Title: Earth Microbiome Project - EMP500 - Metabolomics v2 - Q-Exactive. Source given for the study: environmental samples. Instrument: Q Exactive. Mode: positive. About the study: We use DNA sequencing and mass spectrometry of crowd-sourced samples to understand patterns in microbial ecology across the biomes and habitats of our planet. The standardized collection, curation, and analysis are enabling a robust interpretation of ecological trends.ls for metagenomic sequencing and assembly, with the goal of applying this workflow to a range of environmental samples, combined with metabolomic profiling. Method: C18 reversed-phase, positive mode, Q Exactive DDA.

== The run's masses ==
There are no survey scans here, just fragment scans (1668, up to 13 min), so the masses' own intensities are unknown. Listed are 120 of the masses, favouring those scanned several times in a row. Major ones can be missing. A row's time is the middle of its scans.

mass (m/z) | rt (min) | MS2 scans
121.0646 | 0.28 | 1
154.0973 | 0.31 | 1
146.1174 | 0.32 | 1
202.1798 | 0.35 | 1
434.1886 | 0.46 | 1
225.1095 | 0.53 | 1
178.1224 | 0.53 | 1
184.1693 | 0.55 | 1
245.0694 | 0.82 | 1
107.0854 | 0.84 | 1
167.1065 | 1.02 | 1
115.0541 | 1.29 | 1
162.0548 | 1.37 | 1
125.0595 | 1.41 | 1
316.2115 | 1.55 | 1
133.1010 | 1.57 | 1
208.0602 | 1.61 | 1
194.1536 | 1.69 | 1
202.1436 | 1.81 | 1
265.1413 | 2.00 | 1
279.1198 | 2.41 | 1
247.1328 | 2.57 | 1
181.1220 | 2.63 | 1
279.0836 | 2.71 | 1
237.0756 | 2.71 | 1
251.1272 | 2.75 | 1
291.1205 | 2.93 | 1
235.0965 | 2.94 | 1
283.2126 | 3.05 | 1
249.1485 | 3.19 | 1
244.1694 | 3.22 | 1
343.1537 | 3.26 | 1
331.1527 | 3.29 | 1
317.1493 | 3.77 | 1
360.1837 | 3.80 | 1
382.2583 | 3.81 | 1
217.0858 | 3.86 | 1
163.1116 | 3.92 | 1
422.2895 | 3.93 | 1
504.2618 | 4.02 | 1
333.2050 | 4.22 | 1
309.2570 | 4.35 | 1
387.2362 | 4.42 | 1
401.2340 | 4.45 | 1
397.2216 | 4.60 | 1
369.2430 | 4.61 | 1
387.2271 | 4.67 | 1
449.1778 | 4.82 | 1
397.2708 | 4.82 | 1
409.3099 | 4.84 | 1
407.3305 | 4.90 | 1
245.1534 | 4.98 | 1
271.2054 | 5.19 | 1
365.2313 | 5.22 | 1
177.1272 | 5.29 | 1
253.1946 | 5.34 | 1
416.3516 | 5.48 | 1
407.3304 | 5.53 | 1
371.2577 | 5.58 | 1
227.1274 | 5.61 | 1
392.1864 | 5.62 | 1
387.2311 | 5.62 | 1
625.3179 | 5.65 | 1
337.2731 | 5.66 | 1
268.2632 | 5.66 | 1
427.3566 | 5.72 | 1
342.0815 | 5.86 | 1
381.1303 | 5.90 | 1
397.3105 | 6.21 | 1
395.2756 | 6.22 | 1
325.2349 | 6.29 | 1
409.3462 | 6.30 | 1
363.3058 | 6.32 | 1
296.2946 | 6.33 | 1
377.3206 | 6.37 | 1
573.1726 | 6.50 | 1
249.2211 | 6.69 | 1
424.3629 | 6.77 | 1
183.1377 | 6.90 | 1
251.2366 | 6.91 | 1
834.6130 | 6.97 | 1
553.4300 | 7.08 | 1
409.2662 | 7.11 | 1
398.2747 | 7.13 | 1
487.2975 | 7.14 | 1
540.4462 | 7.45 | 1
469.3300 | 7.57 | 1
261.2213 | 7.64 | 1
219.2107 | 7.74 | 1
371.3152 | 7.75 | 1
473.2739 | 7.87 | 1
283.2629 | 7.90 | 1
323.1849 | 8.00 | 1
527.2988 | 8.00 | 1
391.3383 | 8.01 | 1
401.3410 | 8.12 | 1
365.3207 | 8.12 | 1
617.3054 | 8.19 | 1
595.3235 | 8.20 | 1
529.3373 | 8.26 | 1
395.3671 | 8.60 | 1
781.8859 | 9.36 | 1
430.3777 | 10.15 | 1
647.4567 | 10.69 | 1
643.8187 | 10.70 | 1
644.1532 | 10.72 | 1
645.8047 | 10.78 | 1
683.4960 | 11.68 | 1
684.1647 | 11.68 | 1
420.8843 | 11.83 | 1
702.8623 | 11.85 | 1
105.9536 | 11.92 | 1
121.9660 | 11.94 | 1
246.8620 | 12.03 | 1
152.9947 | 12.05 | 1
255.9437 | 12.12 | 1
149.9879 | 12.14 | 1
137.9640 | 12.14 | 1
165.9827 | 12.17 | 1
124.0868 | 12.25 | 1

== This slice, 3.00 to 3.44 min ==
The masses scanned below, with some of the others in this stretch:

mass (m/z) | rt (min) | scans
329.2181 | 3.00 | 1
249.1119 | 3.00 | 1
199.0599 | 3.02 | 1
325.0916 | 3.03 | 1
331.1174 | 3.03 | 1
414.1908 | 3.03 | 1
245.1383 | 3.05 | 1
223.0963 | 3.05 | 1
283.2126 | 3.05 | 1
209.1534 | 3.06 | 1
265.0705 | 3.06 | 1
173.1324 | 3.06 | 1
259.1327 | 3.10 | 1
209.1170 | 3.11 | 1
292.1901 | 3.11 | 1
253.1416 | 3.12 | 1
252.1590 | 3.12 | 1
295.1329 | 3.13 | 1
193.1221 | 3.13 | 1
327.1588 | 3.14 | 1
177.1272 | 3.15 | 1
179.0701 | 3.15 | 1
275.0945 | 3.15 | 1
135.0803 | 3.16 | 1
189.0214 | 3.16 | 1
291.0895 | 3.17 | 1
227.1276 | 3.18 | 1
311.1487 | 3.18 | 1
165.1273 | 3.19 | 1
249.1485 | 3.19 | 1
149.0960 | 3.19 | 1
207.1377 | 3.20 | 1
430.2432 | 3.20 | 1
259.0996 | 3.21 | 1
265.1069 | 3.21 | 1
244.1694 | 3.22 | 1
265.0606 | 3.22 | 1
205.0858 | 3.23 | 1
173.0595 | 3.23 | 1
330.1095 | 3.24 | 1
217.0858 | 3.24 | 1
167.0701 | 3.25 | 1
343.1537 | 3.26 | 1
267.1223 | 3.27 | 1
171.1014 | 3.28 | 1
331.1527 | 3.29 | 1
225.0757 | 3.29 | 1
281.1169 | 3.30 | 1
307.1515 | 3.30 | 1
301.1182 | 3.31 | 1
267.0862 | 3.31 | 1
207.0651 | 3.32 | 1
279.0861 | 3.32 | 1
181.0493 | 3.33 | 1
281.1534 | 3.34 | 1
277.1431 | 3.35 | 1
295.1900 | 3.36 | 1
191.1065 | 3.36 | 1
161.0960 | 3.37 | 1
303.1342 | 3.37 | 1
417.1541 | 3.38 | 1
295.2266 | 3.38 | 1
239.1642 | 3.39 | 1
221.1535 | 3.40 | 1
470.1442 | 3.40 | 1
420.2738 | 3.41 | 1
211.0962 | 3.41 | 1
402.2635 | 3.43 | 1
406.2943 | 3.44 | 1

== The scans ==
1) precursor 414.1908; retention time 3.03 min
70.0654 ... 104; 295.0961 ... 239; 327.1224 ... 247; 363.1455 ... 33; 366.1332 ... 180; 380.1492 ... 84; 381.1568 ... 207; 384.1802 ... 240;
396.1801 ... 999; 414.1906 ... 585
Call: C23H28NO6+; most likely C23H27NO6 as [M+H]+. No structure assigned.
Peak formulas, by exact mass:
  414.1906: C23H28NO6+ precursor
  396.1801: C23H26NO5+ (H2O lost)
  384.1802: C22H26NO5+ (CH2O lost)
  381.1568: C22H23NO5+•
  380.1492: C22H22NO5+
  366.1332: C21H20NO5+
  327.1224: C19H19O5+ (C4H9NO lost)
  295.0961: C18H15O4+ (C5H13NO2 lost)
  70.0654: C4H8N+

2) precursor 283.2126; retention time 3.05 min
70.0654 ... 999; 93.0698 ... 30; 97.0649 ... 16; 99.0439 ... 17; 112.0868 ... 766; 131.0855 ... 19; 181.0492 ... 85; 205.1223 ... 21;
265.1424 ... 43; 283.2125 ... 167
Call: Low-mass fragments fit 112.0868 C5H10N3+, 70.0654 C4H8N+. Formula candidates: C14H27N4O2+, score 0.33.

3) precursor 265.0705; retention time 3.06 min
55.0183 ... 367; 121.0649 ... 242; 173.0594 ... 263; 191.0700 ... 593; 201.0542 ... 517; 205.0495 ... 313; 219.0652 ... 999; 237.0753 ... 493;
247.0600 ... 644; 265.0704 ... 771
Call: Ion formula C13H13O6+; adduct and structure open.
Peak formulas, by exact mass:
  265.0704: C13H13O6+ precursor
  247.0600: C13H11O5+ (H2O lost)
  237.0753: C12H13O5+ (CO lost)
  219.0652: C12H11O4+ (CH2O2 lost)
  205.0495: C11H9O4+ (C2H4O2 lost)
  201.0542: C12H9O3+ (CH2O2 + H2O lost)
  191.0700: C11H11O3+ (C2H2O3 lost)
  173.0594: C11H9O2+ (C2H4O4 lost)
  121.0649: C8H9O+ (C5H4O5 lost)
  55.0183: C3H3O+

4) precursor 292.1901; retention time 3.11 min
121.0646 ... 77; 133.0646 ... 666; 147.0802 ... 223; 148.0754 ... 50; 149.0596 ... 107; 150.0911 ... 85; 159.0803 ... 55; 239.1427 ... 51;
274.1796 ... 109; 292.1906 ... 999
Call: Ion formula C17H26NO3+; adduct and structure open.
Peak formulas, by exact mass:
  292.1906: C17H26NO3+ precursor
  274.1796: C17H24NO2+ (H2O lost)
  239.1427: C17H19O+ (2 H2O + NH3 lost)
  159.0803: C11H11O+ (C6H15NO2 lost)
  150.0911: C9H12NO+ (C8H14O2 lost)
  149.0596: C9H9O2+ (C8H17NO lost)
  148.0754: C9H10NO+ (C8H16O2 lost)
  147.0802: C10H11O+ (C7H15NO2 lost)
  133.0646: C9H9O+ (C8H17NO2 lost)
  121.0646: C8H9O+ (C9H17NO2 lost)

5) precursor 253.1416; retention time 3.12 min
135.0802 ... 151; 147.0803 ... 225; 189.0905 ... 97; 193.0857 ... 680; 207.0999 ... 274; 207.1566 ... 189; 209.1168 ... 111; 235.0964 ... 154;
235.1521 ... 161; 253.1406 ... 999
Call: Precursor loses C2H6O to 207.0999. Low-mass fragments fit 135.0802 C9H11O+.

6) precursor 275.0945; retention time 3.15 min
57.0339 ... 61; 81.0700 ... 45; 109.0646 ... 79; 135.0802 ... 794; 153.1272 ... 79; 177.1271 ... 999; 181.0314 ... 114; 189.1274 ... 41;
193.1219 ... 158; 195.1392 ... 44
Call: Best ion formula, uncertain: C12H19O5S+.
Peak formulas, by exact mass:
  193.1219: C12H17O2+ (H2O3S lost)
  181.0314: C9H9O2S+
  177.1271: C12H17O+ (H2O4S lost)
  153.1272: C10H17O+ (C2H2O4S lost)
  135.0802: C9H11O+ (C3H8O4S lost)
  109.0646: C7H9O+ (C5H10O4S lost)
  81.0700: C6H9+ (C6H10O5S lost)
  57.0339: C3H5O+

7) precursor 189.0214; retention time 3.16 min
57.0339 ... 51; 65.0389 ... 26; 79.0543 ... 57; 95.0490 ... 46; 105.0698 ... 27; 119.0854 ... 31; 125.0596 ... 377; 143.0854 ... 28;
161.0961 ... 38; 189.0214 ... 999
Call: C7H9O4S+; most likely C7H8O4S as [M+H]+. No structure assigned.
Candidates for C7H8O4S [M+H]+, with the chance of each:
  p-Cresol sulfate, Cc1ccc(OS(=O)(=O)O)cc1 26%
  O=S1(=O)OC2C3CC(C=C31)C2O 4%
  o-cresol sulfate, Cc1ccccc1OS(=O)(=O)O 4%
  other 66%
Peak formulas, by exact mass:
  189.0214: C7H9O4S+ precursor
  125.0596: C7H9O2+ (O2S lost)
  95.0490: C6H7O+ (CH2O3S lost)
  79.0543: C6H7+ (CH2O4S lost)
  65.0389: C5H5+ (C2H4O4S lost)
  57.0339: C3H5O+ (C4H4O3S lost)

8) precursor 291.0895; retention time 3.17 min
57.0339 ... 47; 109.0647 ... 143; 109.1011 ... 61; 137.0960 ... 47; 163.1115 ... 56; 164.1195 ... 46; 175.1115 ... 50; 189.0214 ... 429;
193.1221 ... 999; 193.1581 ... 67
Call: Best ion formula, uncertain: C12H19O6S+.
Peak formulas, by exact mass:
  193.1221: C12H17O2+ (H2O4S lost)
  189.0214: C7H9O4S+ (C5H10O2 lost)
  163.1115: C11H15O+ (CH4O5S lost)
  137.0960: C9H13O+ (C3H6O5S lost)
  109.1011: C8H13+ (C4H6O6S lost)
  109.0647: C7H9O+ (C5H10O5S lost)
  57.0339: C3H5O+

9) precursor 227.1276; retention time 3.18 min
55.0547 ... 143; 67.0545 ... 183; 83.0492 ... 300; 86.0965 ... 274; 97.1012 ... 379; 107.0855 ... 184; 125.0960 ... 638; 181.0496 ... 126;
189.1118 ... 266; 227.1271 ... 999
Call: Low-mass fragments fit 125.0960 C8H13O+, 107.0855 C8H11+, 97.1012 C7H13+, 86.0965 C5H12N+, 83.0492 C5H7O+, 67.0545 C5H7+.

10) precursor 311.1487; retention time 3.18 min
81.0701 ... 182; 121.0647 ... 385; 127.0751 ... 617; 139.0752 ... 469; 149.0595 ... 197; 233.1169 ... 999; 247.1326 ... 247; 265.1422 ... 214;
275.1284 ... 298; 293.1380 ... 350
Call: C16H23O6+; most likely C16H22O6 as [M+H]+. No structure assigned.
Peak formulas, by exact mass:
  293.1380: C16H21O5+ (H2O lost)
  275.1284: C16H19O4+ (2 H2O lost)
  265.1422: C15H21O4+ (CH2O2 lost)
  247.1326: C15H19O3+ (CH2O2 + H2O lost)
  233.1169: C14H17O3+ (C2H6O3 lost)
  149.0595: C9H9O2+ (C7H14O4 lost)
  139.0752: C8H11O2+ (C8H12O4 lost)
  127.0751: C7H11O2+ (C9H12O4 lost)
  121.0647: C8H9O+ (C8H14O5 lost)
  81.0701: C6H9+

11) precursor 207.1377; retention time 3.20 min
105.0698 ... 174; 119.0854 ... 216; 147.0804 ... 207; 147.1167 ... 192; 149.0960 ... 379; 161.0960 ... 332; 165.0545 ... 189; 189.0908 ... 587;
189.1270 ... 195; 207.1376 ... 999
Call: Ion formula C13H19O2+; adduct and structure open.
Peak formulas, by exact mass:
  207.1376: C13H19O2+ precursor
  189.1270: C13H17O+ (H2O lost)
  161.0960: C11H13O+ (C2H6O lost)
  149.0960: C10H13O+ (C3H6O lost)
  147.1167: C11H15+ (C2H4O2 lost)
  147.0804: C10H11O+ (C3H8O lost)
  119.0854: C9H11+ (C4H8O2 lost)
  105.0698: C8H9+ (C5H10O2 lost)

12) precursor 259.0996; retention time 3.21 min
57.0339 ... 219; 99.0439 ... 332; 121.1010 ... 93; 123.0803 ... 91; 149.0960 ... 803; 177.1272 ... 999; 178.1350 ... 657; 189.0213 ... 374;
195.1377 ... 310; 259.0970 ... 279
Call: Best ion formula, uncertain: C12H19O4S+.
Peak formulas, by exact mass:
  259.0970: C12H19O4S+ precursor
  195.1377: C12H19O2+ (O2S lost)
  189.0213: C7H9O4S+ (C5H10 lost)
  178.1350: C12H18O+•
  177.1272: C12H17O+ (H2O3S lost)
  149.0960: C10H13O+ (C2H6O3S lost)
  123.0803: C8H11O+ (C4H8O3S lost)
  99.0439: C5H7O2+ (C7H12O2S lost)
  57.0339: C3H5O+

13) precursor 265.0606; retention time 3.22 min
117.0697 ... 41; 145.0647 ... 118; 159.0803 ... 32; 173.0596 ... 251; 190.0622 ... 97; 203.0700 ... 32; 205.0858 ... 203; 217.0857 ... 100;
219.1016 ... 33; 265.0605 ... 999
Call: Low-mass fragments fit 117.0697 C9H9+.

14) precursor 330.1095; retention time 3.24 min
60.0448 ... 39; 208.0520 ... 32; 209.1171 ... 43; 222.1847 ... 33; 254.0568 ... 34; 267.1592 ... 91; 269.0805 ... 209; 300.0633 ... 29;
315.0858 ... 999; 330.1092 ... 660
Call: Reads as metal adduct ion.

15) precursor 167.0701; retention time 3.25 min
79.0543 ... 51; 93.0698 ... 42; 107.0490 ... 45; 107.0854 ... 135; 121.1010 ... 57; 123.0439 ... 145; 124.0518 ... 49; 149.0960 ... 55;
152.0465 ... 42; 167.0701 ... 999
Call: C9H11O3+; most likely C9H10O3 as [M+H]+. No structure assigned.
Candidates, with the chance of each:
  3,4-Dimethoxybenzaldehyde, COc1ccc(C=O)cc1OC as [M+H]+ 9%
  COc1cc(CO)cc(OC)c1O as [M+H-H2O]+ 5%
  other 86%
Peak formulas, by exact mass:
  167.0701: C9H11O3+ precursor
  152.0465: C8H8O3+•
  124.0518: C7H8O2+•
  123.0439: C7H7O2+ (C2H4O lost)
  107.0490: C7H7O+ (C2H4O2 lost)
  93.0698: C7H9+ (C2H2O3 lost)
  79.0543: C6H7+ (C3H4O3 lost)

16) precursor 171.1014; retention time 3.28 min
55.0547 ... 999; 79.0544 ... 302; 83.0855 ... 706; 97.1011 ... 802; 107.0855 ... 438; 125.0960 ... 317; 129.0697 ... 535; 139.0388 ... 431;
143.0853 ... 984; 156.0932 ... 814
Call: Ion formula C9H15O3+; adduct and structure open. Likely class: Lactones.
Peak formulas, by exact mass:
  125.0960: C8H13O+ (CH2O2 lost)
  107.0855: C8H11+ (CH2O2 + H2O lost)
  97.1011: C7H13+ (C2H2O3 lost)
  83.0855: C6H11+ (C3H4O3 lost)
  79.0544: C6H7+ (C3H8O3 lost)
  55.0547: C4H7+ (C5H8O3 lost)

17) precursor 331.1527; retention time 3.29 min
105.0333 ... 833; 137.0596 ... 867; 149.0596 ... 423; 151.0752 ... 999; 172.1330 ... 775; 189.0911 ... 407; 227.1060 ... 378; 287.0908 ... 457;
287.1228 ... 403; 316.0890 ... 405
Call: Low-mass fragments fit 172.1330 C9H18NO2+, 151.0752 C9H11O2+, 137.0596 C8H9O2+.

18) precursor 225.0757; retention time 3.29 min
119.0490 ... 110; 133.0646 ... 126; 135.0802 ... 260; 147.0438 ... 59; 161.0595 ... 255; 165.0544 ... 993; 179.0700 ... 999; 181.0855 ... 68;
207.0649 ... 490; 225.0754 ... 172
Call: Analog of 7,8-dihydroxy-3,5,7-trimethyl-8H-isochromen-6-one (CC1=CC2=C(C)C(=O)C(C)(O)C(O)C2=CO1); mass difference +1.9793, +O -CH2. That gives C11H12O5 ([M+H]+). The formula is firmer than the structure.
Peak formulas, by exact mass:
  225.0754: C11H13O5+ precursor
  207.0649: C11H11O4+ (H2O lost)
  179.0700: C10H11O3+ (CH2O2 lost)
  165.0544: C9H9O3+ (C2H4O2 lost)
  161.0595: C10H9O2+ (CH2O2 + H2O lost)
  147.0438: C9H7O2+ (C2H6O3 lost)
  135.0802: C9H11O+ (C2H2O4 lost)
  133.0646: C9H9O+ (C2H4O4 lost)
  119.0490: C8H7O+ (C3H6O4 lost)

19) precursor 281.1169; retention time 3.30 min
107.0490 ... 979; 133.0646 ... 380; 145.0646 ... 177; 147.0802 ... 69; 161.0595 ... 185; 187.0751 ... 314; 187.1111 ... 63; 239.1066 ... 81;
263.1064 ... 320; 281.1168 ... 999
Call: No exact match. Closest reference: Enterodiol, OCC(Cc1cccc(O)c1)C(CO)Cc1cccc(O)c1 ([M+H-H2O]+ 285.1485), shifted by -4.0313 (-H4). That gives C18H17O3+. The formula is firmer than the structure.
Peak formulas, by exact mass:
  281.1168: C18H17O3+ precursor
  263.1064: C18H15O2+ (H2O lost)
  147.0802: C10H11O+ (C8H6O2 lost)
  145.0646: C10H9O+ (C8H8O2 lost)
  133.0646: C9H9O+ (C9H8O2 lost)
  107.0490: C7H7O+ (C11H10O2 lost)

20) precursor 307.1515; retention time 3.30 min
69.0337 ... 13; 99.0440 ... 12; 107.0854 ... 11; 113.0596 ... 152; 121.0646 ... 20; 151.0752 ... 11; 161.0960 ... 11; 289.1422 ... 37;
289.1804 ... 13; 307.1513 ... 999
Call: Best ion formula, uncertain: C15H24NaO5+.
Peak formulas, by exact mass:
  307.1513: C15H24NaO5+ precursor
  161.0960: C11H13O+
  151.0752: C9H11O2+ (C6H13NaO3 lost)
  121.0646: C8H9O+ (C7H15NaO4 lost)
  113.0596: C6H9O2+ (C9H15NaO3 lost)
  107.0854: C8H11+
  99.0440: C5H7O2+
  69.0337: C4H5O+

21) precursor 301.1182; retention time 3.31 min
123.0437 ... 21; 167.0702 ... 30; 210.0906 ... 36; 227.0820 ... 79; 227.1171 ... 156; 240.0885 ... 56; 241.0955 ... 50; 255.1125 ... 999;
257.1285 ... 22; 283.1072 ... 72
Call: C16H17N2O4+; most likely C16H16N2O4 as [M+H]+. No structure assigned.
Candidates for C16H16N2O4 [M+H]+, with the chance of each:
  C=CC1=C(C)C(=CC2=C(C)C(=CCC(=O)O)C(=O)N2)NC1=O (in silico) 5%
  C=CC1=C(C)C(=O)NC1=CC1=C(C)C(=CCC(=O)O)C(=O)N1 (in silico) 5%
  other 90%
Peak formulas, by exact mass:
  283.1072: C16H15N2O3+ (H2O lost)
  255.1125: C15H15N2O2+ (CH2O2 lost)
  227.1171: C14H15N2O+ (C2H2O3 lost)
  227.0820: C13H11N2O2+ (C3H6O2 lost)

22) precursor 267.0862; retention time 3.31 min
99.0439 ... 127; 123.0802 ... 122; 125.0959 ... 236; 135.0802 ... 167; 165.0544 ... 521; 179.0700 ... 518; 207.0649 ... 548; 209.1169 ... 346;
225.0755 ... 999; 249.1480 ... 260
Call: C13H15O6+; most likely C13H14O6 as [M+H]+. No structure assigned.
Peak formulas, by exact mass:
  225.0755: C11H13O5+ (C2H2O lost)
  207.0649: C11H11O4+ (C2H4O2 lost)
  179.0700: C10H11O3+ (C3H4O3 lost)
  165.0544: C9H9O3+ (C4H6O3 lost)
  135.0802: C9H11O+ (C4H4O5 lost)
  123.0802: C8H11O+ (C5H4O5 lost)
  99.0439: C5H7O2+ (C8H8O4 lost)

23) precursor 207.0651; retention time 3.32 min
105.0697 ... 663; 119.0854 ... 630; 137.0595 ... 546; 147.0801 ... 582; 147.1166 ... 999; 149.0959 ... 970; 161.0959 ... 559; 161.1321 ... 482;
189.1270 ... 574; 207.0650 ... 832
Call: Best ion formula, uncertain: C11H11O4+.
Peak formulas, by exact mass:
  207.0650: C11H11O4+ precursor
  137.0595: C8H9O2+ (C3H2O2 lost)
  119.0854: C9H11+ (C2O4 lost)
  105.0697: C8H9+ (C3H2O4 lost)

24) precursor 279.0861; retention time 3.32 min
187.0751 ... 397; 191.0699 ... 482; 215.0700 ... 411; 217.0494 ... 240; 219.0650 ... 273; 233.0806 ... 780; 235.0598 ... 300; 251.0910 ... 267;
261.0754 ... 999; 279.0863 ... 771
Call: Ion formula C14H15O6+; adduct and structure open.
Peak formulas, by exact mass:
  279.0863: C14H15O6+ precursor
  261.0754: C14H13O5+ (H2O lost)
  251.0910: C13H15O5+ (CO lost)
  235.0598: C12H11O5+ (C2H4O lost)
  233.0806: C13H13O4+ (CH2O2 lost)
  219.0650: C12H11O4+ (C2H4O2 lost)
  217.0494: C12H9O4+ (C2H6O2 lost)
  215.0700: C13H11O3+ (CH2O2 + H2O lost)
  191.0699: C11H11O3+ (C3H4O3 lost)
  187.0751: C12H11O2+ (C2H4O4 lost)

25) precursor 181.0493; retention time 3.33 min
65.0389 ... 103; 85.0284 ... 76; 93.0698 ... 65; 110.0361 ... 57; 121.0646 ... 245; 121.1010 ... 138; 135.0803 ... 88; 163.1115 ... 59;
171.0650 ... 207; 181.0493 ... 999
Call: Tentatively Syringic acid, COc1cc(C(=O)O)cc(OC)c1O (C9H10O5, [M+H-H2O]+).
Candidates for C9H10O5 [M+H-H2O]+, with the chance of each:
  Syringic acid, COc1cc(C(=O)O)cc(OC)c1O 55%
  3-Hydroxy-4,5-dimethoxybenzoic acid, COc1cc(C(=O)O)cc(O)c1OC 5%
  other 40%
Peak formulas, by exact mass:
  181.0493: C9H9O4+ precursor
  110.0361: C6H6O2+•
  93.0698: C7H9+ (C2O4 lost)
  85.0284: C4H5O2+ (C5H4O2 lost)
  65.0389: C5H5+ (C4H4O4 lost)

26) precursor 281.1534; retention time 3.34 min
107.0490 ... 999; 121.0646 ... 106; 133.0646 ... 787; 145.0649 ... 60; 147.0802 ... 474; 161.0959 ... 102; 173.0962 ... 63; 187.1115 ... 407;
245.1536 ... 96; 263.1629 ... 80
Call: Ion formula C19H21O2+; adduct and structure open.
Peak formulas, by exact mass:
  187.1115: C13H15O+ (C6H6O lost)
  173.0962: C12H13O+ (C7H8O lost)
  161.0959: C11H13O+ (C8H8O lost)
  147.0802: C10H11O+ (C9H10O lost)
  145.0649: C10H9O+ (C9H12O lost)
  133.0646: C9H9O+ (C10H12O lost)
  121.0646: C8H9O+ (C11H12O lost)
  107.0490: C7H7O+ (C12H14O lost)

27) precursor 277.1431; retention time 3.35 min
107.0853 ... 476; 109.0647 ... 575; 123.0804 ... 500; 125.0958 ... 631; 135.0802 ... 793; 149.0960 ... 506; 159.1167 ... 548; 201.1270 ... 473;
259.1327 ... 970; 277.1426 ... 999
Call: Ion formula C16H21O4+; adduct and structure open.
Peak formulas, by exact mass:
  277.1426: C16H21O4+ precursor
  259.1327: C16H19O3+ (H2O lost)
  201.1270: C14H17O+ (C2H4O3 lost)
  159.1167: C12H15+ (C4H6O4 lost)
  149.0960: C10H13O+ (C6H8O3 lost)
  135.0802: C9H11O+ (C7H10O3 lost)
  125.0958: C8H13O+ (C8H8O3 lost)
  123.0804: C8H11O+ (C8H10O3 lost)
  109.0647: C7H9O+ (C9H12O3 lost)
  107.0853: C8H11+ (C8H10O4 lost)

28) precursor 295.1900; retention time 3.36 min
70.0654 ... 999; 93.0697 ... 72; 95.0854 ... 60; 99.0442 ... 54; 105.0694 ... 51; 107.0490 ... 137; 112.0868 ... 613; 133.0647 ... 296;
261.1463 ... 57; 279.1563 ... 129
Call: Low-mass fragments fit 112.0868 C5H10N3+, 107.0490 C7H7O+, 105.0694 C8H9+, 99.0442 C5H7O2+, 95.0854 C7H11+, 93.0697 C7H9+, 70.0654 C4H8N+.

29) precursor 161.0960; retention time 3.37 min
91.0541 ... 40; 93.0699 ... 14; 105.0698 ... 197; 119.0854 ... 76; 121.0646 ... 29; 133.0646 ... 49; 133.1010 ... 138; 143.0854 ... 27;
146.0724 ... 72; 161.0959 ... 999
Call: Ion formula C11H13O+; adduct and structure open.
Peak formulas, by exact mass:
  161.0959: C11H13O+ precursor
  146.0724: C10H10O+•
  143.0854: C11H11+ (H2O lost)
  133.0646: C9H9O+ (C2H4 lost)
  121.0646: C8H9O+ (C3H4 lost)
  119.0854: C9H11+ (C2H2O lost)
  105.0698: C8H9+ (C3H4O lost)
  93.0699: C7H9+ (C4H4O lost)
  91.0541: C7H7+ (C4H6O lost)

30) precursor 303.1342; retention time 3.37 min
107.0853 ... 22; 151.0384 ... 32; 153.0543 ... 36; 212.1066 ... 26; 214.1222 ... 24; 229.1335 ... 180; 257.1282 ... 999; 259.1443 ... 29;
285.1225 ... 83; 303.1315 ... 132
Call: C16H19N2O4+; most likely C16H18N2O4 as [M+H]+. No structure assigned.
Candidates for C16H18N2O4 [M+H]+, with the chance of each:
  C=CC1=C(C)C(=CC2=C(C)C(CCC(=O)O)C(=O)N2)NC1=O 10%
  CCC1=C(C)C(=O)NC1=CC1=NC(=O)C(CCC(=O)O)=C1C (in silico) 7%
  other 83%
Peak formulas, by exact mass:
  303.1315: C16H19N2O4+ precursor
  285.1225: C16H17N2O3+ (H2O lost)
  257.1282: C15H17N2O2+ (CH2O2 lost)
  229.1335: C14H17N2O+ (C2H2O3 lost)

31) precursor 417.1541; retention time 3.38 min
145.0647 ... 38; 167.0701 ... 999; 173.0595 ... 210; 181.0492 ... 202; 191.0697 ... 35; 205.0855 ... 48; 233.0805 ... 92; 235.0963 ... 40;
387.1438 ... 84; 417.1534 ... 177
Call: Ion formula C22H25O8+; adduct and structure open.
Peak formulas, by exact mass:
  417.1534: C22H25O8+ precursor
  387.1438: C21H23O7+ (CH2O lost)
  233.0805: C13H13O4+ (C9H12O4 lost)
  205.0855: C12H13O3+
  181.0492: C9H9O4+
  173.0595: C11H9O2+
  167.0701: C9H11O3+

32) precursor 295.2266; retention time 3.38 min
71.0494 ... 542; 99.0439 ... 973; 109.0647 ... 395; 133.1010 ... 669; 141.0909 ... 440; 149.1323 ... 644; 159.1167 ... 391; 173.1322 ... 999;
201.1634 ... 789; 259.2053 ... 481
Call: C18H31O3+; most likely C18H30O3 as [M+H]+. No structure assigned.
Peak formulas, by exact mass:
  259.2053: C18H27O+ (2 H2O lost)
  201.1634: C15H21+
  159.1167: C12H15+
  149.1323: C11H17+ (C7H14O3 lost)
  141.0909: C8H13O2+ (C10H18O lost)
  109.0647: C7H9O+ (C11H22O2 lost)
  99.0439: C5H7O2+ (C13H24O lost)
  71.0494: C4H7O+

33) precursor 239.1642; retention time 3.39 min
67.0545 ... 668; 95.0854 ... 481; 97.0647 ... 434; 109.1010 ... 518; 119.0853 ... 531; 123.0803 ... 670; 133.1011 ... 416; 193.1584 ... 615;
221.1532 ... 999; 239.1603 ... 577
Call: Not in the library, but it fragments like 7-methylidene-10-oxo-4-propan-2-ylundec-5-enoic acid (C=C(C=CC(CCC(=O)O)C(C)C)CCC(C)=O) offset by -14.0157 = -CH2. Formula C14H22O3, [M+H]+. Treat the relationship as a lead only.
Peak formulas, by exact mass:
  221.1532: C14H21O2+ (H2O lost)
  193.1584: C13H21O+ (CH2O2 lost)
  123.0803: C8H11O+ (C6H12O2 lost)
  119.0853: C9H11+ (C5H12O3 lost)
  109.1010: C8H13+ (C6H10O3 lost)
  97.0647: C6H9O+ (C8H14O2 lost)
  95.0854: C7H11+ (C7H12O3 lost)
  67.0545: C5H7+ (C9H16O3 lost)

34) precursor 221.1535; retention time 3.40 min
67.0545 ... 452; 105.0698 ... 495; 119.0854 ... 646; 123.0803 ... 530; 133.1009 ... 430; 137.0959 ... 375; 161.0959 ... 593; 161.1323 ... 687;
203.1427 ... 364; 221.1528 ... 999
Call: Appears at about the same time as scan 33, and together they fit one molecule, C14H22O3, as [M+H]+ there and [M+H-H2O]+ here. So this ion is probably C14H21O2+.
Peak formulas, by exact mass:
  221.1528: C14H21O2+ precursor
  203.1427: C14H19O+ (H2O lost)
  161.1323: C12H17+ (C2H4O2 lost)
  161.0959: C11H13O+ (C3H8O lost)
  137.0959: C9H13O+ (C5H8O lost)
  123.0803: C8H11O+ (C6H10O lost)
  119.0854: C9H11+ (C5H10O2 lost)
  105.0698: C8H9+ (C6H12O2 lost)
  67.0545: C5H7+ (C9H14O2 lost)

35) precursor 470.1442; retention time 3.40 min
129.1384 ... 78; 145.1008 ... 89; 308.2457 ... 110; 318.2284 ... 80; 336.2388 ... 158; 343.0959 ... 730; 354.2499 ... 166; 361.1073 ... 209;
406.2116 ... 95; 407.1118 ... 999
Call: Best ion formula, uncertain: C24H24NO9+. This ion alone may not settle the call.
Peak formulas, by exact mass:
  407.1118: C23H19O7+ (CH5NO2 lost)
  361.1073: C22H17O5+ (C2H7NO4 lost)
  343.0959: C22H15O4+
  145.1008: C11H13+

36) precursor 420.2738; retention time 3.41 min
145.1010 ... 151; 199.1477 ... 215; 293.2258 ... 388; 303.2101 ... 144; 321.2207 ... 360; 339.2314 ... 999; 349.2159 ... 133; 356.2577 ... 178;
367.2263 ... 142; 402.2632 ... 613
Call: Ion formula C24H38NO5+; adduct and structure open. Likely class: Steroids and steroid derivatives.
Peak formulas, by exact mass:
  402.2632: C24H36NO4+ (H2O lost)
  367.2263: C24H31O3+ (2 H2O + NH3 lost)
  356.2577: C23H34NO2+ (CH2O2 + H2O lost)
  349.2159: C24H29O2+
  339.2314: C23H31O2+
  321.2207: C23H29O+
  303.2101: C23H27+
  293.2258: C22H29+
  199.1477: C15H19+
  145.1010: C11H13+

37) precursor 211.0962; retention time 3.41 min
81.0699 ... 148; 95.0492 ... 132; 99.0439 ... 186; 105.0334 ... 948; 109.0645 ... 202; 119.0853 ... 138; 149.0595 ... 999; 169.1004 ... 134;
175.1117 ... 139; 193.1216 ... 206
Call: Tentatively 2-(2-Hydroxyethoxy)ethyl benzoate, O=C(OCCOCCO)c1ccccc1 (C11H14O4, [M+H]+). Likely class: Benzene and substituted derivatives.
Candidates for C11H14O4 [M+H]+, with the chance of each:
  2-(2-Hydroxyethoxy)ethyl benzoate, O=C(OCCOCCO)c1ccccc1 54%
  other 46%
Peak formulas, by exact mass:
  149.0595: C9H9O2+ (C2H6O2 lost)
  119.0853: C9H11+ (C2H4O4 lost)
  109.0645: C7H9O+ (C4H6O3 lost)
  105.0334: C7H5O+ (C4H10O3 lost)
  99.0439: C5H7O2+ (C6H8O2 lost)
  95.0492: C6H7O+ (C5H8O3 lost)
  81.0699: C6H9+ (C5H6O4 lost)

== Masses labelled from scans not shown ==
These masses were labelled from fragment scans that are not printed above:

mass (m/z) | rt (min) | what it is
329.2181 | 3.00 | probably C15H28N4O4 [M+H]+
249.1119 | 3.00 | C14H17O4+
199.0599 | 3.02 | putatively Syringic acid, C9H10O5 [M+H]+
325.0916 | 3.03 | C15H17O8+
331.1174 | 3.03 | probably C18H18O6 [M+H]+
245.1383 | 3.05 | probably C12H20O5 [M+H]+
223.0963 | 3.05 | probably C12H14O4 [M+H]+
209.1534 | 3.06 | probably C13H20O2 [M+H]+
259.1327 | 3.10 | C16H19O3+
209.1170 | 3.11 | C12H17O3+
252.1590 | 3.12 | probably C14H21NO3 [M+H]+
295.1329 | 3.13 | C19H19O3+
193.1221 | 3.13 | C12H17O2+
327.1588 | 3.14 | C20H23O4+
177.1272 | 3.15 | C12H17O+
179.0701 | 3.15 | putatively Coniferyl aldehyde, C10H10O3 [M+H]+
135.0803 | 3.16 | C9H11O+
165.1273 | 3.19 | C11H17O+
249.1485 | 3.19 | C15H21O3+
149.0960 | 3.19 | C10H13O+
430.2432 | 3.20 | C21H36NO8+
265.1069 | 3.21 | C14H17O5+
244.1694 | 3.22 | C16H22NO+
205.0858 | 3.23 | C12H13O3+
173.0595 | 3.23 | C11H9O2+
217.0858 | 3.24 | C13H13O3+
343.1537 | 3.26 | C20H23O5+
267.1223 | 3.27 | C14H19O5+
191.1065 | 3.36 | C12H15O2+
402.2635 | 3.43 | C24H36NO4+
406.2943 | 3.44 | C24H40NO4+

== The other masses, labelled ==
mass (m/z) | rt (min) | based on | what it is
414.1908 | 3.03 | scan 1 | probably C23H27NO6 [M+H]+
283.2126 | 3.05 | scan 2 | unassigned
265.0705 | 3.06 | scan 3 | C13H13O6+
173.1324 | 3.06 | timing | probably [M+H-2H2O]+ of the molecule that gives 209.1534 (C13H20O2)
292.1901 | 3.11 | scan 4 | C17H26NO3+
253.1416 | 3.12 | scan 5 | unassigned
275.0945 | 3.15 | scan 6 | tentatively C12H19O5S+
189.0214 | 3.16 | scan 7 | probably C7H8O4S [M+H]+
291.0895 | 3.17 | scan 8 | tentatively C12H19O6S+
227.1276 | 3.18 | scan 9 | unassigned
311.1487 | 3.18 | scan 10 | probably C16H22O6 [M+H]+
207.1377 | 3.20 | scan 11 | C13H19O2+
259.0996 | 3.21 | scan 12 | tentatively C12H19O4S+
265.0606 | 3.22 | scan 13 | unassigned
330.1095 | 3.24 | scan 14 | probably a metal adduct ion
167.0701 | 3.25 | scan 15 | probably C9H10O3 [M+H]+
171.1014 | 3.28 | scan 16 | C9H15O3+
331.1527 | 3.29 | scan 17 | unassigned
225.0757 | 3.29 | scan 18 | probably C11H12O5 [M+H]+
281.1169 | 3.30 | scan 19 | C18H17O3+
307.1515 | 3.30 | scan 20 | tentatively C15H24NaO5+
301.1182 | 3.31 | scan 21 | probably C16H16N2O4 [M+H]+
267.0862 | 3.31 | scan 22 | probably C13H14O6 [M+H]+
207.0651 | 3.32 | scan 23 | tentatively C11H11O4+
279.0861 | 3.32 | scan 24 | C14H15O6+
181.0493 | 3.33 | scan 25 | tentatively Syringic acid, C9H10O5 [M+H-H2O]+
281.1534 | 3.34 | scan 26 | C19H21O2+
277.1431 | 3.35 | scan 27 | C16H21O4+
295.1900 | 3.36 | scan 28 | unassigned
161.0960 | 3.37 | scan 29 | C11H13O+
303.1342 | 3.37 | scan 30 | probably C16H18N2O4 [M+H]+
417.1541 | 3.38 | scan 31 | C22H25O8+
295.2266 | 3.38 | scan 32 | probably C18H30O3 [M+H]+
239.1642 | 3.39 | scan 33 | probably C14H22O3 [M+H]+
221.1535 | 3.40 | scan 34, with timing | probably [M+H-H2O]+ of the molecule that gives 239.1642 (C14H22O3)
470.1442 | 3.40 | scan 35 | tentatively C24H24NO9+
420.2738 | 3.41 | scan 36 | C24H38NO5+
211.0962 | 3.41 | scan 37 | tentatively 2-(2-Hydroxyethoxy)ethyl benzoate, C11H14O4 [M+H]+, usually a lab contaminant

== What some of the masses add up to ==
- At 3.06 min, 2 masses probably come from one molecule, C13H20O2: 209.1534 [M+H]+ and 173.1324 [M+H-2H2O]+.
- At 3.39 min, 2 masses probably come from one molecule, C14H22O3: 239.1642 [M+H]+ and 221.1535 [M+H-H2O]+.